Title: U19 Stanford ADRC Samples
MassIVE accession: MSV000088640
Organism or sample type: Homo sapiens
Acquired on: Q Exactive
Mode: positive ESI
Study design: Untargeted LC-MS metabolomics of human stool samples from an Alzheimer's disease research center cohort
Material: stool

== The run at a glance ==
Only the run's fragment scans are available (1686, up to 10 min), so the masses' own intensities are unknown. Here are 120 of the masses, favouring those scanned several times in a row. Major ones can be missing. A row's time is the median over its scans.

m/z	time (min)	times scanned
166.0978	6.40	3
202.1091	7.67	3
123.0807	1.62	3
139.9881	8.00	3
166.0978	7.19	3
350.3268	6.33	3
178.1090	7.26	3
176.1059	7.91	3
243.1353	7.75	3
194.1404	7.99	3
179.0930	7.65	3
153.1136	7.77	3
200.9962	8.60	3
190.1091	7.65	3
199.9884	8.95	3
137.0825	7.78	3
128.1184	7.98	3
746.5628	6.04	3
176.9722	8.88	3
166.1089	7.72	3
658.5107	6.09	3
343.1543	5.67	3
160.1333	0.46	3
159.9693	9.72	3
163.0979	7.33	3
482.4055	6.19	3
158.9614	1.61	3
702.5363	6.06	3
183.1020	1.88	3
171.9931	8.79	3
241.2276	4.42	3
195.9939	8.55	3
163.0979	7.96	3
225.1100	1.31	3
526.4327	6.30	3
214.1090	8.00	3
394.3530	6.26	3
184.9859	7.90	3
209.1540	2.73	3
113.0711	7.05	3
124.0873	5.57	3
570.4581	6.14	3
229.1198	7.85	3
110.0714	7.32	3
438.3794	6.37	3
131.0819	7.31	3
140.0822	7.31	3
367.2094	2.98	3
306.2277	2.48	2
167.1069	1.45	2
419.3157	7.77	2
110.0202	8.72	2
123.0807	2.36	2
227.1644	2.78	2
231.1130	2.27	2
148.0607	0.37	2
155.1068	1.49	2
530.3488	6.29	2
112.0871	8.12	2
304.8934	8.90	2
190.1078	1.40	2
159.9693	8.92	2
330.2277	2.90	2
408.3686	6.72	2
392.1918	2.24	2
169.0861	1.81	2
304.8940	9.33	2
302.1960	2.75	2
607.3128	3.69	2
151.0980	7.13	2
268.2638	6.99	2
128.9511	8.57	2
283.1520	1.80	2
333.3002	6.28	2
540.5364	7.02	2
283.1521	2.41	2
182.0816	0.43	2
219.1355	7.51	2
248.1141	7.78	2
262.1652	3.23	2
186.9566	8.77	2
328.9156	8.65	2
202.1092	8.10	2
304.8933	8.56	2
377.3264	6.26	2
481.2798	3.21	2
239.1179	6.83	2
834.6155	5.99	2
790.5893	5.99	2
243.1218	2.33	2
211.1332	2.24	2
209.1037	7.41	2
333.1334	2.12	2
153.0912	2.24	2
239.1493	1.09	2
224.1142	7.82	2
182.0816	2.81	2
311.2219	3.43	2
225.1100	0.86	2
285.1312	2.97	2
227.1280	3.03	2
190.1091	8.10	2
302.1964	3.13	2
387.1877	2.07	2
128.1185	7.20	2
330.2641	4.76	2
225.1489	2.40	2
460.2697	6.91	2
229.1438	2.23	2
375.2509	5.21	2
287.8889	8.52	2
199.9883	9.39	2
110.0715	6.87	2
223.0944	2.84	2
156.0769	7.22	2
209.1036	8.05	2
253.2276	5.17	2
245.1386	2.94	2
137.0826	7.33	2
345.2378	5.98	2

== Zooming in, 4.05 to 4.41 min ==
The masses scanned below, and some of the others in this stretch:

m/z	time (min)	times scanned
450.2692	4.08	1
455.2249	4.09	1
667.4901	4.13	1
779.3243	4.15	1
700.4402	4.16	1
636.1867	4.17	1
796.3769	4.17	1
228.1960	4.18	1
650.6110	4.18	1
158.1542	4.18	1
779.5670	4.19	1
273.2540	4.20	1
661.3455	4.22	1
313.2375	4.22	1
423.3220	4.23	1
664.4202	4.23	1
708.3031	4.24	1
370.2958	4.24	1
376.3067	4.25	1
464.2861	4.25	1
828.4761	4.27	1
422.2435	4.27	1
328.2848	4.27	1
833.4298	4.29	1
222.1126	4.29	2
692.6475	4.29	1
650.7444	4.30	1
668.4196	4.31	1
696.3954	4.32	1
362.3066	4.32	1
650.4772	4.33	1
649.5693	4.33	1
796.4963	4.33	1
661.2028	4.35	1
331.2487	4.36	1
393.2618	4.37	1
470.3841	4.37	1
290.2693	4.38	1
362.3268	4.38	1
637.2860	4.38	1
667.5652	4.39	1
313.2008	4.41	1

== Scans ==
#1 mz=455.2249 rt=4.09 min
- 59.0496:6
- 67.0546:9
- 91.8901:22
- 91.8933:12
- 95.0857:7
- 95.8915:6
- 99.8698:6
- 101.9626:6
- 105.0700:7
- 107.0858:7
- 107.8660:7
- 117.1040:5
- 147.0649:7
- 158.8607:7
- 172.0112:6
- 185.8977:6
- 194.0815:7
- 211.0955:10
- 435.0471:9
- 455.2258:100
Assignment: Tentative composition C21H36NaO9+. This scan alone may not settle the call.

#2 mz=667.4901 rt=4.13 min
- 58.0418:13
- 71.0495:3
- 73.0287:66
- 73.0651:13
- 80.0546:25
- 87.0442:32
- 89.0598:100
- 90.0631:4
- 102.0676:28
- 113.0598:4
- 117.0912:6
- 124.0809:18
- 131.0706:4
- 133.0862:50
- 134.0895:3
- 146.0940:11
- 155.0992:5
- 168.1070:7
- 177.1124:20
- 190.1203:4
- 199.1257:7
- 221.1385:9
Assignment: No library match. Formula candidates: C35H72O9P+, score 0.11. By mass alone: 133.0862 C6H13O3+, 117.0912 C6H13O2+, 89.0598 C4H9O2+, 87.0442 C4H7O2+, 73.0651 C4H9O+, 73.0287 C3H5O2+.

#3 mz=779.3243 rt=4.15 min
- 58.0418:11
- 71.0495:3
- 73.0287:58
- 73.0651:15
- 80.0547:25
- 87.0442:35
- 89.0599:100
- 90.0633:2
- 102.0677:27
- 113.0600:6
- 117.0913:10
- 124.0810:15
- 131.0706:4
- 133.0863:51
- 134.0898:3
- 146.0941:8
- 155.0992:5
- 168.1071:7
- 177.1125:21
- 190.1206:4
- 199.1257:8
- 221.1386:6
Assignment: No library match. No formula scored well. By mass alone: 133.0863 C6H13O3+, 117.0913 C6H13O2+, 113.0600 C6H9O2+, 89.0599 C4H9O2+, 87.0442 C4H7O2+, 73.0651 C4H9O+, 73.0287 C3H5O2+.

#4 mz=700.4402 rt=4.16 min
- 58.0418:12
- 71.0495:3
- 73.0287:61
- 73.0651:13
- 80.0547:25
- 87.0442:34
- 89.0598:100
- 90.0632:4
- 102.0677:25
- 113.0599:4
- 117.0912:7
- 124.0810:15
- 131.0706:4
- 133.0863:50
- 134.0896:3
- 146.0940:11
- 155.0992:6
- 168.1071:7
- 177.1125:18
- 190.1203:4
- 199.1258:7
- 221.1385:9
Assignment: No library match. Formula candidates: C33H67NO12P+, score 0.19. By mass alone: 133.0863 C6H13O3+, 117.0912 C6H13O2+, 89.0598 C4H9O2+, 87.0442 C4H7O2+, 73.0651 C4H9O+, 73.0287 C3H5O2+.

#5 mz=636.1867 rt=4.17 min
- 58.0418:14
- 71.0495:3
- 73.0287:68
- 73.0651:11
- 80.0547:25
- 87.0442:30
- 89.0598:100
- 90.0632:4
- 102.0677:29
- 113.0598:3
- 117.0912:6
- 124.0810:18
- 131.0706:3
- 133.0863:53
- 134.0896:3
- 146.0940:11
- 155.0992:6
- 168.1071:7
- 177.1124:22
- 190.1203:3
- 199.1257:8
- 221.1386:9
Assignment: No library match. No formula scored well. By mass alone: 133.0863 C6H13O3+, 117.0912 C6H13O2+, 89.0598 C4H9O2+, 87.0442 C4H7O2+, 73.0651 C4H9O+, 73.0287 C3H5O2+.

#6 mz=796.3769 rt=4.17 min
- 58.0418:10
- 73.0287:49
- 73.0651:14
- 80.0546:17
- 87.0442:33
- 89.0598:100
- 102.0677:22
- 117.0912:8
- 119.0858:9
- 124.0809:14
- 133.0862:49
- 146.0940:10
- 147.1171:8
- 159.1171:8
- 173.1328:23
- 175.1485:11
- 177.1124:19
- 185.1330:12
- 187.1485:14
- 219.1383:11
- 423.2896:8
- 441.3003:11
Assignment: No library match. No formula scored well. By mass alone: 173.1328 C13H17+, 159.1171 C12H15+, 147.1171 C11H15+, 133.0862 C6H13O3+, 119.0858 C9H11+, 117.0912 C6H13O2+, 89.0598 C4H9O2+, 87.0442 C4H7O2+, 73.0651 C4H9O+, 73.0287 C3H5O2+.

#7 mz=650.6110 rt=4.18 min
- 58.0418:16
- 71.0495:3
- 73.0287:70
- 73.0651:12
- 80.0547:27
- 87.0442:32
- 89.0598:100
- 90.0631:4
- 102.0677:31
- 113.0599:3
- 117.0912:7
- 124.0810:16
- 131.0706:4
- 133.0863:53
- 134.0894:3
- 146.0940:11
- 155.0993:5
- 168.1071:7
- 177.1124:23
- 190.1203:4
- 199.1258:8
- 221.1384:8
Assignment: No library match. No formula scored well. By mass alone: 133.0863 C6H13O3+, 117.0912 C6H13O2+, 89.0598 C4H9O2+, 87.0442 C4H7O2+, 73.0651 C4H9O+, 73.0287 C3H5O2+.

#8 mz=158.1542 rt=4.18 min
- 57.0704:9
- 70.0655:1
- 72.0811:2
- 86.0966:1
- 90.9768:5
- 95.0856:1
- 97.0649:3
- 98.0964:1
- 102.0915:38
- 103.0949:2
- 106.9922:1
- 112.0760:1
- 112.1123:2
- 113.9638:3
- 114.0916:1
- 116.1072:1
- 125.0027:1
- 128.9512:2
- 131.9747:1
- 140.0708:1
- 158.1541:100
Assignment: Ion C9H20NO+, likely [M+H]+ of C9H19NO; structure open.
Possible structures for C9H19NO [M+H]+ (probability):
- 11% N-(2-methylpropyl)pentanamide, CCCCC(=O)NCC(C)C
- 8% 3-methyl-N-(2-methylpropyl)butanamide, CC(C)CNC(=O)CC(C)C
- 4% N,N-dibutylformamide, CCCCN(C=O)CCCC
- 77% none of these
Peak assignments:
- 57.0704 C4H9+
- 72.0811 C4H10N+ (loss of C5H10O)
- 102.0915 C5H12NO+ (loss of C4H8)
- 112.1123 C7H14N+ (loss of C2H6O)
- 158.1541 C9H20NO+ (precursor)

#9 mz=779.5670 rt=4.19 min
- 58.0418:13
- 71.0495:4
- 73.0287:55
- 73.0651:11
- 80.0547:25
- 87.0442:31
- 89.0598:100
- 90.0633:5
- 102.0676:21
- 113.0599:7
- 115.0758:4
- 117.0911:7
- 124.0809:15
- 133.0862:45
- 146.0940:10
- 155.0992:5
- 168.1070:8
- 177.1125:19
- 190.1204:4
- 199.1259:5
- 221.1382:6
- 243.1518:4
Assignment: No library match. No formula scored well. By mass alone: 133.0862 C6H13O3+, 117.0911 C6H13O2+, 113.0599 C6H9O2+, 89.0598 C4H9O2+, 87.0442 C4H7O2+, 73.0651 C4H9O+, 73.0287 C3H5O2+.

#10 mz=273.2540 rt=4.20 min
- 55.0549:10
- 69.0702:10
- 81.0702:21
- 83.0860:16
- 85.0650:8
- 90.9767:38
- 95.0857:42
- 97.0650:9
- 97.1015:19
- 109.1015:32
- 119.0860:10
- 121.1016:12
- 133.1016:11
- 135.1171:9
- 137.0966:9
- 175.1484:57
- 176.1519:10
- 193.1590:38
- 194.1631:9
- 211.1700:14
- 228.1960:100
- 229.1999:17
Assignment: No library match. Formula candidates: C15H33N2O2+, score 0.10. Losses from the precursor: C2H7N to 228.1960. By mass alone: 109.1015 C8H13+, 97.1015 C7H13+, 95.0857 C7H11+, 85.0650 C5H9O+, 83.0860 C6H11+, 81.0702 C6H9+, 69.0702 C5H9+, 55.0549 C4H7+.

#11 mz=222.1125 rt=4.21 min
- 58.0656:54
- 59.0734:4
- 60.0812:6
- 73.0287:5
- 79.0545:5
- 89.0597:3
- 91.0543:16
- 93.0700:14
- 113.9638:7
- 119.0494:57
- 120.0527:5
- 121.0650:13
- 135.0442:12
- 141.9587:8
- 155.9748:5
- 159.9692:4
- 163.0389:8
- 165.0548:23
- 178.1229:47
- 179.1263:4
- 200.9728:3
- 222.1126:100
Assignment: Composition C12H16NO3+; not identified further.
Peak assignments:
- 58.0656 C3H8N+
- 60.0812 C3H10N+
- 73.0287 C3H5O2+
- 79.0545 C6H7+
- 91.0543 C7H7+
- 93.0700 C7H9+
- 119.0494 C8H7O+
- 121.0650 C8H9O+
- 135.0442 C8H7O2+ (loss of C4H9NO)
- 163.0389 C9H7O3+ (loss of C3H9N)
- 165.0548 C9H9O3+ (loss of C3H7N)
- 178.1229 C11H16NO+ (loss of CO2)
- 222.1126 C12H16NO3+ (precursor)

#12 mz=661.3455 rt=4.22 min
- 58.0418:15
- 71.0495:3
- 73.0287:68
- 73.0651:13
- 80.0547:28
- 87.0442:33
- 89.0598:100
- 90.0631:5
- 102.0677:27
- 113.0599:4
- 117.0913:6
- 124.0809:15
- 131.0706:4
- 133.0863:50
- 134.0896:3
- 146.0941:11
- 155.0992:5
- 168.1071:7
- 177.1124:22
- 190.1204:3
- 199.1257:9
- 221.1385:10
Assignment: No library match. No formula scored well. By mass alone: 133.0863 C6H13O3+, 117.0913 C6H13O2+, 89.0598 C4H9O2+, 87.0442 C4H7O2+, 73.0651 C4H9O+, 73.0287 C3H5O2+.

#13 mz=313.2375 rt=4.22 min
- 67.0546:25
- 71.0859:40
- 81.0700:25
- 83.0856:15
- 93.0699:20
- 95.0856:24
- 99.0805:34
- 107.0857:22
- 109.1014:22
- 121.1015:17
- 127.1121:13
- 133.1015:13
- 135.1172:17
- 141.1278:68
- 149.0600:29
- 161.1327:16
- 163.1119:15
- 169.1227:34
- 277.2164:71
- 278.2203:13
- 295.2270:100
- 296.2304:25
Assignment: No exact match. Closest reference: FA 18:2;O ([M+H]+ 297.2424), shifted by +15.9949 (+O). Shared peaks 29, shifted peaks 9. Formula C18H32O4, [M+H]+. The scaffold is a hypothesis.
Peak assignments:
- 67.0546 C5H7+
- 71.0859 C5H11+
- 81.0700 C6H9+
- 83.0856 C6H11+
- 93.0699 C7H9+
- 95.0856 C7H11+
- 99.0805 C6H11O+
- 107.0857 C8H11+
- 109.1014 C8H13+
- 121.1015 C9H13+
- 127.1121 C8H15O+
- 133.1015 C10H13+
- 135.1172 C10H15+
- 161.1327 C12H17+
- 163.1119 C11H15O+
- 169.1227 C10H17O2+
- 277.2164 C18H29O2+ (loss of 2 H2O)
- 295.2270 C18H31O3+ (loss of H2O)

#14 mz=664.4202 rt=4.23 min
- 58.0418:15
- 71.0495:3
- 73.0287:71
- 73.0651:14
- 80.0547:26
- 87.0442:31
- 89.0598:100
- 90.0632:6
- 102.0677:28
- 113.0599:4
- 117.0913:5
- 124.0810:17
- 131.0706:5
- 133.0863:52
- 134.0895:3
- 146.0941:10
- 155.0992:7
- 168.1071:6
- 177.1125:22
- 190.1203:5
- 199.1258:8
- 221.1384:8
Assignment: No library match. Formula candidates: C33H63NO10P+, score 0.45. By mass alone: 133.0863 C6H13O3+, 117.0913 C6H13O2+, 89.0598 C4H9O2+, 87.0442 C4H7O2+, 73.0651 C4H9O+, 73.0287 C3H5O2+.

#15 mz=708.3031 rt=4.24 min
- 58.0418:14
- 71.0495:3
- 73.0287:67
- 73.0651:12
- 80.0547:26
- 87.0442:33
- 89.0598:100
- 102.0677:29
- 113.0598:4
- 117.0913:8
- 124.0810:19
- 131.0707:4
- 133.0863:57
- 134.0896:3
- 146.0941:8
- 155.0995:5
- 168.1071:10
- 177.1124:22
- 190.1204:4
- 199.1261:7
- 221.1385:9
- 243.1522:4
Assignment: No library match. No formula scored well. By mass alone: 133.0863 C6H13O3+, 117.0913 C6H13O2+, 89.0598 C4H9O2+, 87.0442 C4H7O2+, 73.0651 C4H9O+, 73.0287 C3H5O2+.

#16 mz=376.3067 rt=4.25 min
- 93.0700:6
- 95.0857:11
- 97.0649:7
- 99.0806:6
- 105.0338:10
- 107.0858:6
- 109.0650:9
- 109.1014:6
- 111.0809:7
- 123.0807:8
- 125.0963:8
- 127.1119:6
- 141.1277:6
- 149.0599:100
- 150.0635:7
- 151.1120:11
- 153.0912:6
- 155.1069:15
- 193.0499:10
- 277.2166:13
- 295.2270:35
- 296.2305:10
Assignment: Ion C20H42NO5+, likely [M+NH4]+ of C20H38O5; structure open.
Peak assignments:
- 93.0700 C7H9+
- 95.0857 C7H11+
- 97.0649 C6H9O+
- 99.0806 C6H11O+
- 105.0338 C7H5O+
- 107.0858 C8H11+
- 109.0650 C7H9O+
- 109.1014 C8H13+
- 111.0809 C7H11O+
- 123.0807 C8H11O+
- 125.0963 C8H13O+
- 127.1119 C8H15O+
- 141.1277 C9H17O+
- 149.0599 C9H9O2+
- 151.1120 C10H15O+
- 153.0912 C9H13O2+
- 155.1069 C9H15O2+
- 277.2166 C18H29O2+
- 295.2270 C18H31O3+

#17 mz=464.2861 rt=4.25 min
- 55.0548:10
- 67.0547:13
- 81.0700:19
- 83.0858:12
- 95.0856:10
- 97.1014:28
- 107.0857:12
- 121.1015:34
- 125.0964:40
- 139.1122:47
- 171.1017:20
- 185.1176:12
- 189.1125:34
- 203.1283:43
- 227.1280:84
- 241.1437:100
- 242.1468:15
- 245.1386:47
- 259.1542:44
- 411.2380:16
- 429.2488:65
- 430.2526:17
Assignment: Tentative composition C22H42NO9+.
Peak assignments:
- 55.0548 C4H7+
- 67.0547 C5H7+
- 81.0700 C6H9+
- 83.0858 C6H11+
- 95.0856 C7H11+
- 97.1014 C7H13+
- 107.0857 C8H11+
- 121.1015 C9H13+
- 125.0964 C8H13O+
- 139.1122 C9H15O+
- 171.1017 C9H15O3+
- 185.1176 C10H17O3+
- 189.1125 C9H17O4+
- 203.1283 C10H19O4+
- 227.1280 C12H19O4+
- 241.1437 C13H21O4+
- 245.1386 C12H21O5+
- 259.1542 C13H23O5+
- 411.2380 C22H35O7+ (loss of 2 H2O + NH3)
- 429.2488 C22H37O8+ (loss of H2O + NH3)

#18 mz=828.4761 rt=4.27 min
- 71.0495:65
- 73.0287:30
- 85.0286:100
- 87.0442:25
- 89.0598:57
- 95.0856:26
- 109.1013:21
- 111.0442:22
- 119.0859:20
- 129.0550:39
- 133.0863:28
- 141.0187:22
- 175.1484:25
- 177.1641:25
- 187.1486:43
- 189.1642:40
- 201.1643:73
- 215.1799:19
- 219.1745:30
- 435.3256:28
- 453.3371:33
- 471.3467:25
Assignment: Ion C42H70NO15+, likely [M+NH4]+ of C42H66O15; structure open.
Peak assignments:
- 71.0495 C4H7O+
- 73.0287 C3H5O2+
- 85.0286 C4H5O2+
- 87.0442 C4H7O2+
- 89.0598 C4H9O2+
- 95.0856 C7H11+
- 109.1013 C8H13+
- 111.0442 C6H7O2+
- 119.0859 C9H11+
- 129.0550 C6H9O3+
- 133.0863 C6H13O3+
- 141.0187 C6H5O4+
- 175.1484 C13H19+
- 177.1641 C13H21+
- 187.1486 C14H19+
- 189.1642 C14H21+
- 201.1643 C15H21+
- 215.1799 C16H23+
- 219.1745 C15H23O+
- 435.3256 C30H43O2+
- 453.3371 C30H45O3+
- 471.3467 C30H47O4+

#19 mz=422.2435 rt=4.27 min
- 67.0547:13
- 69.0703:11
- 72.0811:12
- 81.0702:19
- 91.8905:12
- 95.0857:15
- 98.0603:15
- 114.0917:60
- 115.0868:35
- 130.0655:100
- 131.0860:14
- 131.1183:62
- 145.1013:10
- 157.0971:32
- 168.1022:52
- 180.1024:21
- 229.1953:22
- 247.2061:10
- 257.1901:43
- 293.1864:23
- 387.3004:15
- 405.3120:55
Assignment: Ion C25H32N3O3+, likely [M+H]+ of C25H31N3O3; structure open. This scan alone may not settle the call.
Peak assignments:
- 67.0547 C5H7+
- 69.0703 C5H9+
- 72.0811 C4H10N+
- 81.0702 C6H9+
- 95.0857 C7H11+
- 98.0603 C5H8NO+
- 114.0917 C6H12NO+
- 115.0868 C5H11N2O+
- 130.0655 C9H8N+
- 131.0860 C10H11+
- 131.1183 C6H15N2O+
- 145.1013 C11H13+
- 157.0971 C7H13N2O2+
- 168.1022 C9H14NO2+
- 180.1024 C10H14NO2+
- 229.1953 C17H25+
- 247.2061 C17H27O+
- 257.1901 C18H25O+
- 293.1864 C16H25N2O3+

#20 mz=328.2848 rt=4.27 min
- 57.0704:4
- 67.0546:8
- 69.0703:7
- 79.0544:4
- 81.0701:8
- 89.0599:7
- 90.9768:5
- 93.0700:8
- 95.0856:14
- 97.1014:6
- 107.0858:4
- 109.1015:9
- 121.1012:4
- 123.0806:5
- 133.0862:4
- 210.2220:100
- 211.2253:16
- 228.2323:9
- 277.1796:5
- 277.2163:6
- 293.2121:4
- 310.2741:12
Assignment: Composition C19H38NO3+; not identified further.
Peak assignments:
- 57.0704 C4H9+
- 67.0546 C5H7+
- 69.0703 C5H9+
- 79.0544 C6H7+
- 81.0701 C6H9+
- 93.0700 C7H9+
- 95.0856 C7H11+
- 97.1014 C7H13+
- 107.0858 C8H11+
- 109.1015 C8H13+
- 121.1012 C9H13+
- 123.0806 C8H11O+
- 210.2220 C14H28N+
- 228.2323 C14H30NO+
- 310.2741 C19H36NO2+ (loss of H2O)

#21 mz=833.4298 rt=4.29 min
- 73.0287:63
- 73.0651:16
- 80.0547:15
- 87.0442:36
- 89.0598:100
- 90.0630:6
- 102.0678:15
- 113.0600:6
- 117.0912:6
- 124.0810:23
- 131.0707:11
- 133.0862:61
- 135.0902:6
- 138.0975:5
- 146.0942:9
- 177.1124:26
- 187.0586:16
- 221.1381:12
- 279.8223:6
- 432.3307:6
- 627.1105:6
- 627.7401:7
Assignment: Elutes with scan 18, and together they fit one molecule, C42H66O15, as [M+NH4]+ there and [M+Na]+ here. The ion is then C42H66NaO15+.
Peak assignments:
- 73.0287 C3H5O2+
- 73.0651 C4H9O+
- 87.0442 C4H7O2+
- 89.0598 C4H9O2+
- 113.0600 C6H9O2+
- 117.0912 C6H13O2+
- 131.0707 C6H11O3+
- 133.0862 C6H13O3+
- 177.1124 C8H17O4+
- 187.0586 C6H12NaO5+
- 221.1381 C10H21O5+

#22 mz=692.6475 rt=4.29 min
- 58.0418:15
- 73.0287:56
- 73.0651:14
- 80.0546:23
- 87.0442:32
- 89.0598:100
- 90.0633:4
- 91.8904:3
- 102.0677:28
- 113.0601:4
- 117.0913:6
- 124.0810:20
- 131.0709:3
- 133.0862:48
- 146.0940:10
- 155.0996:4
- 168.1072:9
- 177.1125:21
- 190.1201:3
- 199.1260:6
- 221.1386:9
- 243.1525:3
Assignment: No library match. No formula scored well. By mass alone: 133.0862 C6H13O3+, 117.0913 C6H13O2+, 89.0598 C4H9O2+, 87.0442 C4H7O2+, 73.0651 C4H9O+, 73.0287 C3H5O2+.

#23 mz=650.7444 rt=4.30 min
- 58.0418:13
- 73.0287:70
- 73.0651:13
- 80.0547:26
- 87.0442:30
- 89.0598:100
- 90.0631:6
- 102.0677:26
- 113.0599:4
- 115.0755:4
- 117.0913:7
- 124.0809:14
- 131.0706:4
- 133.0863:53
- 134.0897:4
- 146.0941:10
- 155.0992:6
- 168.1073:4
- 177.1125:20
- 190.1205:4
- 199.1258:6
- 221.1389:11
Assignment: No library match. No formula scored well. By mass alone: 133.0863 C6H13O3+, 117.0913 C6H13O2+, 89.0598 C4H9O2+, 87.0442 C4H7O2+, 73.0651 C4H9O+, 73.0287 C3H5O2+.

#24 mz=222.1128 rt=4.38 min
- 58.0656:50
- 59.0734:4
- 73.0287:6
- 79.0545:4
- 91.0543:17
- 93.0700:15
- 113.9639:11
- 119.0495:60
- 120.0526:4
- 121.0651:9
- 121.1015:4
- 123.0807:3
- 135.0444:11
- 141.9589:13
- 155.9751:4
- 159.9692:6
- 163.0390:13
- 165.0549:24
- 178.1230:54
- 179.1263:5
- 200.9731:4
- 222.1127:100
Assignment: Composition C12H16NO3+; not identified further.
Peak assignments:
- 58.0656 C3H8N+
- 73.0287 C3H5O2+
- 79.0545 C6H7+
- 91.0543 C7H7+
- 93.0700 C7H9+
- 119.0495 C8H7O+
- 121.0651 C8H9O+
- 121.1015 C9H13+
- 123.0807 C8H11O+ (loss of C4H5NO2)
- 135.0444 C8H7O2+ (loss of C4H9NO)
- 163.0390 C9H7O3+ (loss of C3H9N)
- 165.0549 C9H9O3+ (loss of C3H7N)
- 178.1230 C11H16NO+ (loss of CO2)
- 222.1127 C12H16NO3+ (precursor)

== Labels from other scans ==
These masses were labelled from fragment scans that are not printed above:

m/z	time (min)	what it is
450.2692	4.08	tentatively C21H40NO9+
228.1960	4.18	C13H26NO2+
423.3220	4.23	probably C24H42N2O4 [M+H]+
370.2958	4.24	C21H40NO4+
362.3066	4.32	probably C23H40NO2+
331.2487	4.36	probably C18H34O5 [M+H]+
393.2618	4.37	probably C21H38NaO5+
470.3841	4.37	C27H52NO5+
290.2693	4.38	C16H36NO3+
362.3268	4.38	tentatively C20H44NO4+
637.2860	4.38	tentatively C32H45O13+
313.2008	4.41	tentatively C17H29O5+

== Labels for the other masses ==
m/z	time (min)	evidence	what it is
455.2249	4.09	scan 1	tentatively C21H36NaO9+
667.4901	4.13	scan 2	unknown
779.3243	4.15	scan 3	unknown
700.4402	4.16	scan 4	unknown
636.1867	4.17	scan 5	unknown
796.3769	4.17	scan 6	unknown
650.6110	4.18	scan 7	unknown
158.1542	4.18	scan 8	probably C9H19NO [M+H]+
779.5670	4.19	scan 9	unknown
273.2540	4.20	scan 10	unknown
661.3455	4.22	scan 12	unknown
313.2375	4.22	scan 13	probably C18H32O4 [M+H]+
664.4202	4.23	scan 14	unknown
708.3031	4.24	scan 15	unknown
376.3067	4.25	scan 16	probably C20H38O5 [M+NH4]+
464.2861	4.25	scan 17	tentatively C22H42NO9+
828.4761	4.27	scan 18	probably C42H66O15 [M+NH4]+
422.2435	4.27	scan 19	probably C25H31N3O3 [M+H]+
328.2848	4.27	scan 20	C19H38NO3+
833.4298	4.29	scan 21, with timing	probably [M+Na]+ of the molecule that gives 828.4761 (C42H66O15)
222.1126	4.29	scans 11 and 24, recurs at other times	C12H16NO3+ (perhaps background, or a peak's tail)
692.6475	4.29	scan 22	unknown
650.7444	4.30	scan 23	unknown
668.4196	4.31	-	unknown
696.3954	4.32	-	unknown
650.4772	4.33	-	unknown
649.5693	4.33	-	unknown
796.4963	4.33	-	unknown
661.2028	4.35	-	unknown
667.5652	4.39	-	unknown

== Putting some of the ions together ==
- At 4.27 min, 2 masses probably come from one molecule, C42H66O15: 828.4761 [M+NH4]+ and 833.4298 [M+Na]+.